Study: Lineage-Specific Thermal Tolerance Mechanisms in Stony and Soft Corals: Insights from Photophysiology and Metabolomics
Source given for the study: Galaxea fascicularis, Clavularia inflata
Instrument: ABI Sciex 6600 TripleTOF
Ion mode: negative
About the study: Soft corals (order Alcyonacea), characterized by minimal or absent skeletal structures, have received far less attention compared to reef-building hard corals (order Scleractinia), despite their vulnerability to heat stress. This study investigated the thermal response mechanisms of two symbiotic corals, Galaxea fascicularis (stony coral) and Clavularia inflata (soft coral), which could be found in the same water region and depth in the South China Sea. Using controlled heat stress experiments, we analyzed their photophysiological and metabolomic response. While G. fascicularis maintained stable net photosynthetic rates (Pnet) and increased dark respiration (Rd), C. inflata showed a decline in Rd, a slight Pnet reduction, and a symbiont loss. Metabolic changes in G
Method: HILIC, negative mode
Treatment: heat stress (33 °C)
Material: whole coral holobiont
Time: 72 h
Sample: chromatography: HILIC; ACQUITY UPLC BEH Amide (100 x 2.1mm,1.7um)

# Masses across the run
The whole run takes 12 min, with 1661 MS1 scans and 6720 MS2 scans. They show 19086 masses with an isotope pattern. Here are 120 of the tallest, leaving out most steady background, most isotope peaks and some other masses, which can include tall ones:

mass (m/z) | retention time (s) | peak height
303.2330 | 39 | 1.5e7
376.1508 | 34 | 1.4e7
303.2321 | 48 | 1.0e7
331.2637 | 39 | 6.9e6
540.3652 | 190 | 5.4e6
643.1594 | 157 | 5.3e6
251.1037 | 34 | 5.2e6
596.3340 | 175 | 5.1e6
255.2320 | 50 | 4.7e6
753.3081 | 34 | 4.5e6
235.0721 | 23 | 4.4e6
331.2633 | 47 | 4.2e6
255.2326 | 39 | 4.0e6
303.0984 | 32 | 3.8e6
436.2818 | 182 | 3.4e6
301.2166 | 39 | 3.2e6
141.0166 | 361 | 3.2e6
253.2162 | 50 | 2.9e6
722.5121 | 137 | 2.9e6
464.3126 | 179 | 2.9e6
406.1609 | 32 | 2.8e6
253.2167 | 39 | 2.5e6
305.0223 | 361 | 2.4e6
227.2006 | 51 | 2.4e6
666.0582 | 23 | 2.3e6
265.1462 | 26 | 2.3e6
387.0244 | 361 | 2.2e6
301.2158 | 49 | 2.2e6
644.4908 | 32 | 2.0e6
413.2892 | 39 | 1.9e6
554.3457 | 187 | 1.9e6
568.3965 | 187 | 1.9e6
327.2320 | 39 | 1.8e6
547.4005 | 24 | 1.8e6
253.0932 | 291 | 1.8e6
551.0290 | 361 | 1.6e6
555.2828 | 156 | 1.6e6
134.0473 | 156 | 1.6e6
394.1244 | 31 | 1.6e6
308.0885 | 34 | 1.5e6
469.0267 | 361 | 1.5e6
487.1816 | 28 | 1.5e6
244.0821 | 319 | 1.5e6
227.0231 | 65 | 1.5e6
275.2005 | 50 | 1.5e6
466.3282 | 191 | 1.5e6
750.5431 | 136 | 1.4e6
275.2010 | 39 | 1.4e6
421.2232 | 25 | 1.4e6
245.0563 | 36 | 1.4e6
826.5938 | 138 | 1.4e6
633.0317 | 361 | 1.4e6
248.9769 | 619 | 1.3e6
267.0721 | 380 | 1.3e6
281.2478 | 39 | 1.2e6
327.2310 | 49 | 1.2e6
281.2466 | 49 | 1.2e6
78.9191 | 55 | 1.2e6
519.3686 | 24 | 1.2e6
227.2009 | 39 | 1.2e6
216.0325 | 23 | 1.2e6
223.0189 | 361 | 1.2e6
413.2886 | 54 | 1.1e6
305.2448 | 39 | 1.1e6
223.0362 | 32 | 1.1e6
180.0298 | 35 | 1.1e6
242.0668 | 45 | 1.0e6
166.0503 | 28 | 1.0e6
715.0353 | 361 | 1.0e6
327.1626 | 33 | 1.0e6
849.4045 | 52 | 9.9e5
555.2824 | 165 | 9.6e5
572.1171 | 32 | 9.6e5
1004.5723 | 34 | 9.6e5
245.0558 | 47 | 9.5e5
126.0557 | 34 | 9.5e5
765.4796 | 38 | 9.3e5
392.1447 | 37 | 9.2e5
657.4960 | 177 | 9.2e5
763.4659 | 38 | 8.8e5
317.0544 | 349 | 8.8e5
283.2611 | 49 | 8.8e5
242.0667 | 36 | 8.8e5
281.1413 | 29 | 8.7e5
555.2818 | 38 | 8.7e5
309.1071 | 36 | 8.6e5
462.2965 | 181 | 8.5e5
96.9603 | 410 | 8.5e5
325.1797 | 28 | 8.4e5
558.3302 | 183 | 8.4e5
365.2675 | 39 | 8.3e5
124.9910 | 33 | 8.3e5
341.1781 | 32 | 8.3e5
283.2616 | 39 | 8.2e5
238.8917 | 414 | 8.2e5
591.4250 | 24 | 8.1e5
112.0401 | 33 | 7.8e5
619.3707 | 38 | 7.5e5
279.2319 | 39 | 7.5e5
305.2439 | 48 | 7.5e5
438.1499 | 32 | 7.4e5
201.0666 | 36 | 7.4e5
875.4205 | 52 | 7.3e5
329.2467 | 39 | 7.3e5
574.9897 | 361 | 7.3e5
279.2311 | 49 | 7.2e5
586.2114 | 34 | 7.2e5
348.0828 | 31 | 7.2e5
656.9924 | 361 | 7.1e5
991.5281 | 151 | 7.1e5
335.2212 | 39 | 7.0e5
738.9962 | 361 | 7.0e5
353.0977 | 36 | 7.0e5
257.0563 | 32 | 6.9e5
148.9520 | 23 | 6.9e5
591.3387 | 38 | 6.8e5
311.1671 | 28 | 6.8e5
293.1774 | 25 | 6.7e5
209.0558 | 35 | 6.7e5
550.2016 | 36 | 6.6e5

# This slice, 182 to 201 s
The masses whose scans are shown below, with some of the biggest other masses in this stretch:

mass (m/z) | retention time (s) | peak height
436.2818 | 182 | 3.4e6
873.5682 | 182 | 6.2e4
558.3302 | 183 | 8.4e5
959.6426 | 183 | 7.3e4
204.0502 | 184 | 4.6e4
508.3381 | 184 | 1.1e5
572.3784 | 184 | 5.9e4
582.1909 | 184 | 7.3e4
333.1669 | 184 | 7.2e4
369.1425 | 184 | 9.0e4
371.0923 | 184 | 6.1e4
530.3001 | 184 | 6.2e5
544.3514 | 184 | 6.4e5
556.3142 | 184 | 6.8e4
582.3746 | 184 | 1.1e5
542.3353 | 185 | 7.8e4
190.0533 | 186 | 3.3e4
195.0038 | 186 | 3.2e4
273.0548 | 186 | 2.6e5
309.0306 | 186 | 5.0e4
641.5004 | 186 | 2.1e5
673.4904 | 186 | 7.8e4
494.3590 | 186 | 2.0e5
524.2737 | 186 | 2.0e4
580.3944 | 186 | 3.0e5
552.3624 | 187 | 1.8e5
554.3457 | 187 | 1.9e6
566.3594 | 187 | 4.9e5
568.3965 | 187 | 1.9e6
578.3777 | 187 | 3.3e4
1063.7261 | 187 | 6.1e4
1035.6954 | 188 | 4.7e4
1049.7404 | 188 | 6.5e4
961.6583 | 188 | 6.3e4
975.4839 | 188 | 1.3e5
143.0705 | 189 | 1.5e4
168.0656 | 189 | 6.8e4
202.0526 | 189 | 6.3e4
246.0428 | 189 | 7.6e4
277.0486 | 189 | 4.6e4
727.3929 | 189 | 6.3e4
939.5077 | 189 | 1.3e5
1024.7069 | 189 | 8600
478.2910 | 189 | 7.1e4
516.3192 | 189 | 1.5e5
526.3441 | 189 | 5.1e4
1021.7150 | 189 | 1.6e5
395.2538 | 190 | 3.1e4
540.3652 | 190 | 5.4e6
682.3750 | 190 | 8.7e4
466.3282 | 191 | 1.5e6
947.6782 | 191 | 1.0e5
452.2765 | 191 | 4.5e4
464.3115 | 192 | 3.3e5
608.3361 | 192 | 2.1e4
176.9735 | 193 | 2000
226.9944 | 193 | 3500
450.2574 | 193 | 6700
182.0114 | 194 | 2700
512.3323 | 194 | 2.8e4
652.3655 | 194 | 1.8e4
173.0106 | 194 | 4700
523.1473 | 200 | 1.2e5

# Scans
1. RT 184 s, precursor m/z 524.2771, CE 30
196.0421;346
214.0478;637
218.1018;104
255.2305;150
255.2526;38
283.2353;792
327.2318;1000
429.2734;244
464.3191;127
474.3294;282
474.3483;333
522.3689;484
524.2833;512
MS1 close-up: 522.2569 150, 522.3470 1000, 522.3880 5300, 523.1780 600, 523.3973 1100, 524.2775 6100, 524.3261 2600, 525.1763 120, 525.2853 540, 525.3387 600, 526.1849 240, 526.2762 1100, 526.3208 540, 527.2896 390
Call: Probably LPE 22:6, C27H44NO7P, as [M-H]-.

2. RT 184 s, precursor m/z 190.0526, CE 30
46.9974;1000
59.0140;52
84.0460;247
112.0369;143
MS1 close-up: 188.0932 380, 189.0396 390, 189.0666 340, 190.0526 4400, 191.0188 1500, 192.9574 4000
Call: Tentatively N-acetyl-dl-methionine, CSCCC(NC(C)=O)C(=O)O (C7H13NO3S, [M-H]-). (p = 0.69). Class: Carboxylic acids and derivatives.
Ranked candidates for C7H13NO3S [M-H]-: N-acetyl-dl-methionine, CSCCC(NC(C)=O)C(=O)O: 0.69; none of these: 0.31
Peak formulas, by exact mass: 46.9974 CH3S-; 59.0140 C2H3O2-; 84.0460 C4H6NO-

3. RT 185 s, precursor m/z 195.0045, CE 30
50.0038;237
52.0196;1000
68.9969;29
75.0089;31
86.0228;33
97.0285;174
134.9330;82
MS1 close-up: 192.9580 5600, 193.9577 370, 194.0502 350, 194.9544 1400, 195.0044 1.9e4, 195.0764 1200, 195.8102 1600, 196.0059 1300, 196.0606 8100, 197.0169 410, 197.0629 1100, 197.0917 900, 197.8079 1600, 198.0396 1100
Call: Ion C7H3N2O5-, likely [M-H]- of C7H4N2O5; structure open.

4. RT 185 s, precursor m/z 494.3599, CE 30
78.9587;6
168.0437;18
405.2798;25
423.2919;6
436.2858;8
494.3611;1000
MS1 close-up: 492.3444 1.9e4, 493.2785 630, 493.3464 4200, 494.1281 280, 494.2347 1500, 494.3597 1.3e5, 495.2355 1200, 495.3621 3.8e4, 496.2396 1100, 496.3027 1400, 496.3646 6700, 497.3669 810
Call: Ion formula probably C25H53NO6P-. (p = 0.68).
Ranked candidates for C25H54NO6P [M-H]-: CCCCCCCCCCCCCCCCCCOCC(O)COP(=O)(O)OCCN(C)C: 0.15; none of these: 0.85
Peak formulas, by exact mass: 78.9587 O3P-; 405.2798 C21H42O5P- (loss of C4H11NO); 436.2858 C21H43NO6P- (loss of C4H10); 494.3611 C25H53NO6P- (precursor)

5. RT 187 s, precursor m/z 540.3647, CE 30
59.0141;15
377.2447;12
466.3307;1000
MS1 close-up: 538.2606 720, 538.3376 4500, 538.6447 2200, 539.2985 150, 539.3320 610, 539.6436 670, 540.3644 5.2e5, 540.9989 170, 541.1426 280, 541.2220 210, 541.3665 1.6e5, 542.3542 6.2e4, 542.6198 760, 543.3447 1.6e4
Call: Ion formula probably C26H55NO8P-. (p = 0.79). Class: Glycerophospholipids.
Peak formulas, by exact mass: 466.3307 C23H49NO6P- (loss of C3H6O2)

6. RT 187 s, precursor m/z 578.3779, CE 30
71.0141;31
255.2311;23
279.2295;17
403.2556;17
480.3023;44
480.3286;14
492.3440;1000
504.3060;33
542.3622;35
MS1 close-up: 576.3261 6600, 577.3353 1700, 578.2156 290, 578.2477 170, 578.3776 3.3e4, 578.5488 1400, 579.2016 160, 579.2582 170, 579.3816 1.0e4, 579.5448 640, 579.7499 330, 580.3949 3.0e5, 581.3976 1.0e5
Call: Ion formula probably C29H57NO8P-. A better scan would help confirm this. (p = 0.72).
Peak formulas, by exact mass: 492.3440 C25H51NO6P- (loss of C4H6O2)

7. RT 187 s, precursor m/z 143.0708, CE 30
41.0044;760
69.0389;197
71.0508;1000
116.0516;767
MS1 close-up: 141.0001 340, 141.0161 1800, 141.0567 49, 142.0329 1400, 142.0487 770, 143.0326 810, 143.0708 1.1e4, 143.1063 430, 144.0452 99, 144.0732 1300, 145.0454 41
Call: Ion C7H11O3-, likely [M-H]- of C7H12O3; structure open. (p = 0.89).
Ranked candidates for C7H12O3 [M-H]-: 4-methyl-5-oxohexanoic acid, CC(=O)C(C)CCC(=O)O: 0.18; 7-hydroxyhept-2-enoic acid, O=C(O)C=CCCCCO: 0.04; none of these: 0.78
Peak formulas, by exact mass: 41.0044 C2HO-; 71.0508 C4H7O- (loss of C3H4O2)

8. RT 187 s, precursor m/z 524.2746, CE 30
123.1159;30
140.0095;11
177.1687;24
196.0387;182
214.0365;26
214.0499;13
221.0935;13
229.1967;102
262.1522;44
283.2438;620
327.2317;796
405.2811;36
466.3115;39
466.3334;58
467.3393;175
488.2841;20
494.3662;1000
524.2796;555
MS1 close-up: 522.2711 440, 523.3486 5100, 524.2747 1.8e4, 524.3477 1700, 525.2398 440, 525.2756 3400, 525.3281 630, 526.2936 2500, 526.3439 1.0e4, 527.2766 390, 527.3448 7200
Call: Ion formula probably C27H43NO7P-. (p = 0.63). Class: Glycerophospholipids.
Peak formulas, by exact mass: 229.1967 C17H25-; 283.2438 C21H31-; 524.2796 C27H43NO7P- (precursor)

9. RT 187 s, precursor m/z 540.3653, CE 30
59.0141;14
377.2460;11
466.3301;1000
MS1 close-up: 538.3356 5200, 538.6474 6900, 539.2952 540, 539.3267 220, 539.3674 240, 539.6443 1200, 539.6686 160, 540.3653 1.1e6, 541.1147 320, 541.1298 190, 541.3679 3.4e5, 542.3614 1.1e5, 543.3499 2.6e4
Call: Ion formula probably C26H55NO8P-. (p = 0.79). Class: Glycerophospholipids.
Peak formulas, by exact mass: 466.3301 C23H49NO6P- (loss of C3H6O2)

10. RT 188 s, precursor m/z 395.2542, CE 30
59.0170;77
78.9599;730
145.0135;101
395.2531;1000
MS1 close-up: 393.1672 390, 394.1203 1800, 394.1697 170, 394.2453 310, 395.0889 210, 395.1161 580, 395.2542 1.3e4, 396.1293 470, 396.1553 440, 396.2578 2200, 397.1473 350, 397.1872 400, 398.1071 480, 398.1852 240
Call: Ion formula probably C19H40O6P-. A better scan would help confirm this. (p = 0.71).
Peak formulas, by exact mass: 78.9599 O3P-; 395.2531 C19H40O6P- (precursor)

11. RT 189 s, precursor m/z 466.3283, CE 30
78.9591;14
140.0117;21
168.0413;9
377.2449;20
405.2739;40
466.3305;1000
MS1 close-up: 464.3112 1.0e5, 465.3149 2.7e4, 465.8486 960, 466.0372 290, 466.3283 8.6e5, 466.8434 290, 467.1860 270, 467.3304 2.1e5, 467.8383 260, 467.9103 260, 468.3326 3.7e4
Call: Elutes with scan 5, which has this ion among its fragments, so it may be a piece broken off in the ion source. From this scan alone: Tentatively the lipid LPE O-18:0 (C23H50NO6P, [M-H]-). (p = 0.58).
Peak formulas, by exact mass: 78.9591 O3P-; 140.0117 C2H7NO4P-; 168.0413 C4H11NO4P-; 377.2449 C19H38O5P- (loss of C4H11NO); 405.2739 C21H42O5P- (loss of C2H7NO); 466.3305 C23H49NO6P- (precursor)

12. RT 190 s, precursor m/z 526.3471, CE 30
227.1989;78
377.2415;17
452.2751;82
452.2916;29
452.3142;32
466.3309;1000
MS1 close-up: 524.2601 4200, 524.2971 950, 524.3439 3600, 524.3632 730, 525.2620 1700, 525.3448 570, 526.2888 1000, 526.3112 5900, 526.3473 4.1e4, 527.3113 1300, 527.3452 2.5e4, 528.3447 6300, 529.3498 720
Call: Tentatively the lipid LPE O-18:0 (C23H50NO6P, [M+CH3COO]-). This ion alone may not settle the call. (p = 0.53).
Peak formulas, by exact mass: 452.2751 C21H43NO7P- (loss of C4H10O); 466.3309 C23H49NO6P- (loss of C2H4O2)

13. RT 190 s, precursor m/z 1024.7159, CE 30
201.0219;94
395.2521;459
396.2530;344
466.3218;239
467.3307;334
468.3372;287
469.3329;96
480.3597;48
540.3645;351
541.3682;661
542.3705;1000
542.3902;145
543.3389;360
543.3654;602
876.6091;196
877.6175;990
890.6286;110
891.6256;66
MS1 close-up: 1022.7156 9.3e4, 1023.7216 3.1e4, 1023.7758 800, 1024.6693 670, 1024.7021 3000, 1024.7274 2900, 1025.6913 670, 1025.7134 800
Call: Ion formula probably C53H102NO17-. Some main peaks are unassigned, so the spectrum may be mixed.

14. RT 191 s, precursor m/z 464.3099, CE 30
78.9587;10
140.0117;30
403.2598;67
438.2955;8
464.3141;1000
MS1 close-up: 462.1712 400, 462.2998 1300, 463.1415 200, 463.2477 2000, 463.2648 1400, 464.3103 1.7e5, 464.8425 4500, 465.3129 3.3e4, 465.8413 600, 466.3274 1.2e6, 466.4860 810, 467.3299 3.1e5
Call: Probably LPE O-18:1, C23H48NO6P, as [M-H]-. (p = 0.82).
Peak formulas, by exact mass: 78.9587 O3P-; 140.0117 C2H7NO4P-; 403.2598 C21H40O5P- (loss of C2H7NO); 438.2955 C21H45NO6P- (loss of C2H2); 464.3141 C23H47NO6P- (precursor)

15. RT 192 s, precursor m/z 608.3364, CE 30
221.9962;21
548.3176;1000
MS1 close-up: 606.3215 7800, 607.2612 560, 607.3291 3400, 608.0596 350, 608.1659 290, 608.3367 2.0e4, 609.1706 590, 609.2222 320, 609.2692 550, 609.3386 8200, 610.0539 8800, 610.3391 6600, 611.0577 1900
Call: Ion formula probably C32H51NO8P-. This ion alone may not settle the call. (p = 0.57).
Peak formulas, by exact mass: 548.3176 C30H47NO6P- (loss of C2H4O2)

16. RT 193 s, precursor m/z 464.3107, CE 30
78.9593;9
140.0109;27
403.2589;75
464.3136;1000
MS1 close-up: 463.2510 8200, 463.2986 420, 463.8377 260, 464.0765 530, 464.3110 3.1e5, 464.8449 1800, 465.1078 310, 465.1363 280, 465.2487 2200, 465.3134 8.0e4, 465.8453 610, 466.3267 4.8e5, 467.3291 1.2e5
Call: Probably LPE O-18:1, C23H48NO6P, as [M-H]-. (p = 0.82).
Peak formulas, by exact mass: 78.9593 O3P-; 140.0109 C2H7NO4P-; 403.2589 C21H40O5P- (loss of C2H7NO); 464.3136 C23H47NO6P- (precursor)

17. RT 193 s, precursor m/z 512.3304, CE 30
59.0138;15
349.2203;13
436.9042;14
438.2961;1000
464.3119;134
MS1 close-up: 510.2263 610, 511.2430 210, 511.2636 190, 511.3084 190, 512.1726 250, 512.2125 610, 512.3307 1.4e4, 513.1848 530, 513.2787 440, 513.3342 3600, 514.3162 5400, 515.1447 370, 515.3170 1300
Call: Ion formula probably C24H51NO8P-. This ion alone may not settle the call. (p = 0.67).
Peak formulas, by exact mass: 438.2961 C21H45NO6P- (loss of C3H6O2); 464.3119 C23H47NO6P- (loss of CH4O2)

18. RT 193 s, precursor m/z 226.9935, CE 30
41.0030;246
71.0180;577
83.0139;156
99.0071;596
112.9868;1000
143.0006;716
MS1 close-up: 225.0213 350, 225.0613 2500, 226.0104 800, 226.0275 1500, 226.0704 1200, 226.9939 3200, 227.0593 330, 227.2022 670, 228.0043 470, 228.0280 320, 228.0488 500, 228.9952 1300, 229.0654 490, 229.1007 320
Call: Ion formula probably C6H8ClO7-. (p = 0.53).
Ranked candidates for C6H8O7 [M+Cl]-: 5-[(1S)-1,2-dihydroxyethyl]-3,4,5-trihydroxyfuran-2-one, O=C1OC(O)(C(O)CO)C(O)=C1O: 0.09; O=C1OC(C(O)CO)C(O)=C1OO: 0.06; none of these: 0.85
Peak formulas, by exact mass: 41.0030 C2HO-; 83.0139 C4H3O2-; 99.0071 C4H3O3-; 112.9868 C4HO4-

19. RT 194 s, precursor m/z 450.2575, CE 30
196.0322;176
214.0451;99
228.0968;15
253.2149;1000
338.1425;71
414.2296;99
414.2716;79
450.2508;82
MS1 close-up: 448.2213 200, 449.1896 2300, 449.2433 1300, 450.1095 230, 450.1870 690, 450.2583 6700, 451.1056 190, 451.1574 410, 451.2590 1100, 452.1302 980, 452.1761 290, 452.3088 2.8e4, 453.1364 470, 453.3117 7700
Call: Tentatively the lipid LPE 16:1 (C21H42NO7P, [M-H]-). (p = 0.61).
Peak formulas, by exact mass: 253.2149 C16H29O2-

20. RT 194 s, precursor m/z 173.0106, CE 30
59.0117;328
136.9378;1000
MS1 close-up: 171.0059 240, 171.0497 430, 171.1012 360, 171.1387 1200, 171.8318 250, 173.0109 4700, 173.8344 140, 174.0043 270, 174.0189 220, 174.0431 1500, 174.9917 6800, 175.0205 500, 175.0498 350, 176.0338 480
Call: Ion formula probably C3H9O6S-. This ion alone may not settle the call. Some main peaks are unassigned, so the spectrum may be mixed.

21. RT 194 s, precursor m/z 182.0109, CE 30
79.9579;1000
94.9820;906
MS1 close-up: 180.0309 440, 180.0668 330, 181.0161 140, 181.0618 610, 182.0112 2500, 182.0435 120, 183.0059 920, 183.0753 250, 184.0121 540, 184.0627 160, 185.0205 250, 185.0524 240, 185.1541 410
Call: Ion C4H8NO5S-, likely [M-H]- of C4H9NO5S; structure open. (p = 0.97). Class: Organic sulfonic acids and derivatives.
Peak formulas, by exact mass: 94.9820 CH3O3S- (loss of C3H5NO2)

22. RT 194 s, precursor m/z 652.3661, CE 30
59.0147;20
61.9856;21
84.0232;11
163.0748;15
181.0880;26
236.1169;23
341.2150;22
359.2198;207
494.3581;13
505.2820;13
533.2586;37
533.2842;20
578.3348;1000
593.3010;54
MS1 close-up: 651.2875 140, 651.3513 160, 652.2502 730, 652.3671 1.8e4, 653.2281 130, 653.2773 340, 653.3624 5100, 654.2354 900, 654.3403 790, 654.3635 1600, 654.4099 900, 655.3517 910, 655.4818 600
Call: Ion formula probably C34H54NO11-. (p = 0.57).
Peak formulas, by exact mass: 359.2198 C22H31O4-; 578.3348 C31H48NO9- (loss of C3H6O2); 593.3010 C31H45O11- (loss of C3H9N)

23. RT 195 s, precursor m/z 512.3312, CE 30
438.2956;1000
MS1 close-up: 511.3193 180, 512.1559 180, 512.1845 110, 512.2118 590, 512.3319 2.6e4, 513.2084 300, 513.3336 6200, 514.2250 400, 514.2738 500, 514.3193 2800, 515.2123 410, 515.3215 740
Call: Ion formula C24H51NO8P-; adduct and structure open. This ion alone may not settle the call. (p = 0.91).
Peak formulas, by exact mass: 438.2956 C21H45NO6P- (loss of C3H6O2)

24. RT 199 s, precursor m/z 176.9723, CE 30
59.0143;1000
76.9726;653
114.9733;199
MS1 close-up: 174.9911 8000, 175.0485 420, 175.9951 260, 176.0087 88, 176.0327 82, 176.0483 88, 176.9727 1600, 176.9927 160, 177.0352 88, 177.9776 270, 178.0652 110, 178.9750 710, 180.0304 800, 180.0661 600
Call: Reads as inorganic or metal-containing ion. A better scan would help confirm this. (p = 0.78)

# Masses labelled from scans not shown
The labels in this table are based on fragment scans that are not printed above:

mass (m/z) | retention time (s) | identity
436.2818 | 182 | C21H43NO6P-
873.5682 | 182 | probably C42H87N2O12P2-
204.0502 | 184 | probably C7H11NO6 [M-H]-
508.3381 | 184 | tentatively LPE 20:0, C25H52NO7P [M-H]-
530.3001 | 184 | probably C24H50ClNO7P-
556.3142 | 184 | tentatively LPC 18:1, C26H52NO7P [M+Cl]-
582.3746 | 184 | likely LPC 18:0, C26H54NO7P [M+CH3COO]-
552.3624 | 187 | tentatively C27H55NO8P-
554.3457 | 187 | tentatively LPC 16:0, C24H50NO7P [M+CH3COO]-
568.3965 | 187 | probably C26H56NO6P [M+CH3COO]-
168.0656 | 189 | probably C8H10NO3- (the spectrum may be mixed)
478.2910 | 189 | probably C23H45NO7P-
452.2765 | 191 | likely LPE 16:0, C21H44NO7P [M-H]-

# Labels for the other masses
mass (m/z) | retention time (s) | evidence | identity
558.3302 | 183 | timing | probably [M+Cl]- of the molecule that gives 582.3746 (likely LPC 18:0)
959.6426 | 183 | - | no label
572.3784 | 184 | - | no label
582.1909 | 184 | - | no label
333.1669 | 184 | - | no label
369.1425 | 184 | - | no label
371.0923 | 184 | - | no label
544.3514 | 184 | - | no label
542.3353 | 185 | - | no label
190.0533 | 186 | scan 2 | tentatively N-acetyl-dl-methionine, C7H13NO3S [M-H]-
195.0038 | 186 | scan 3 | probably C7H4N2O5 [M-H]-
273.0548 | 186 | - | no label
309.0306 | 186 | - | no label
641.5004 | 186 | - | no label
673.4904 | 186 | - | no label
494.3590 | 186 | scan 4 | tentatively C25H53NO6P-
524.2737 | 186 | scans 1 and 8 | likely LPE 22:6, C27H44NO7P [M-H]-
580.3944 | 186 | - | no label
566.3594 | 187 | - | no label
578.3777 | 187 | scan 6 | tentatively C29H57NO8P-
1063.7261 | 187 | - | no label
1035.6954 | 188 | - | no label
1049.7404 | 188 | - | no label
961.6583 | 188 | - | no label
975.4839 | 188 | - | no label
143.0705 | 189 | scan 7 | probably C7H12O3 [M-H]-
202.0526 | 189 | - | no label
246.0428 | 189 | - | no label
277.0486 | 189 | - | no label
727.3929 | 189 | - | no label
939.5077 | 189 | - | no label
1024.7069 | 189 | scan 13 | tentatively C53H102NO17- (the spectrum may be mixed)
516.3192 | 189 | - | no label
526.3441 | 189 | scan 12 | tentatively LPE O-18:0, C23H50NO6P [M+CH3COO]-
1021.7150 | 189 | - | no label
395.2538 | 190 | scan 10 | tentatively C19H40O6P-
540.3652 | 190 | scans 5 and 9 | tentatively C26H55NO8P-
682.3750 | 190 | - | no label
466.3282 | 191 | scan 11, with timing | tentatively LPE O-18:0, C23H50NO6P [M-H]-, though it may just be an in-source fragment of the molecule that gives 540.3652 (tentatively C26H55NO8P-)
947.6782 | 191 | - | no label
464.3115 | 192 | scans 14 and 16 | likely LPE O-18:1, C23H48NO6P [M-H]-
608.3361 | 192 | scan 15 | tentatively C32H51NO8P-
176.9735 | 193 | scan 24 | probably an inorganic or metal-containing ion
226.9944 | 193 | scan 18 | tentatively C6H8ClO7-
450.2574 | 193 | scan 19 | tentatively LPE 16:1, C21H42NO7P [M-H]-
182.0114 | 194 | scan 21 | probably C4H9NO5S [M-H]-
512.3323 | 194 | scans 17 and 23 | tentatively C24H51NO8P-
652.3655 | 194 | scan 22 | tentatively C34H54NO11-
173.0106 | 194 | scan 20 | tentatively C3H9O6S- (the spectrum may be mixed)
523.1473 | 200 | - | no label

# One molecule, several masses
- At 184 s, 2 masses probably come from one molecule, likely LPC 18:0 (C26H54NO7P): 582.3746 [M+CH3COO]- and 558.3302 [M+Cl]-.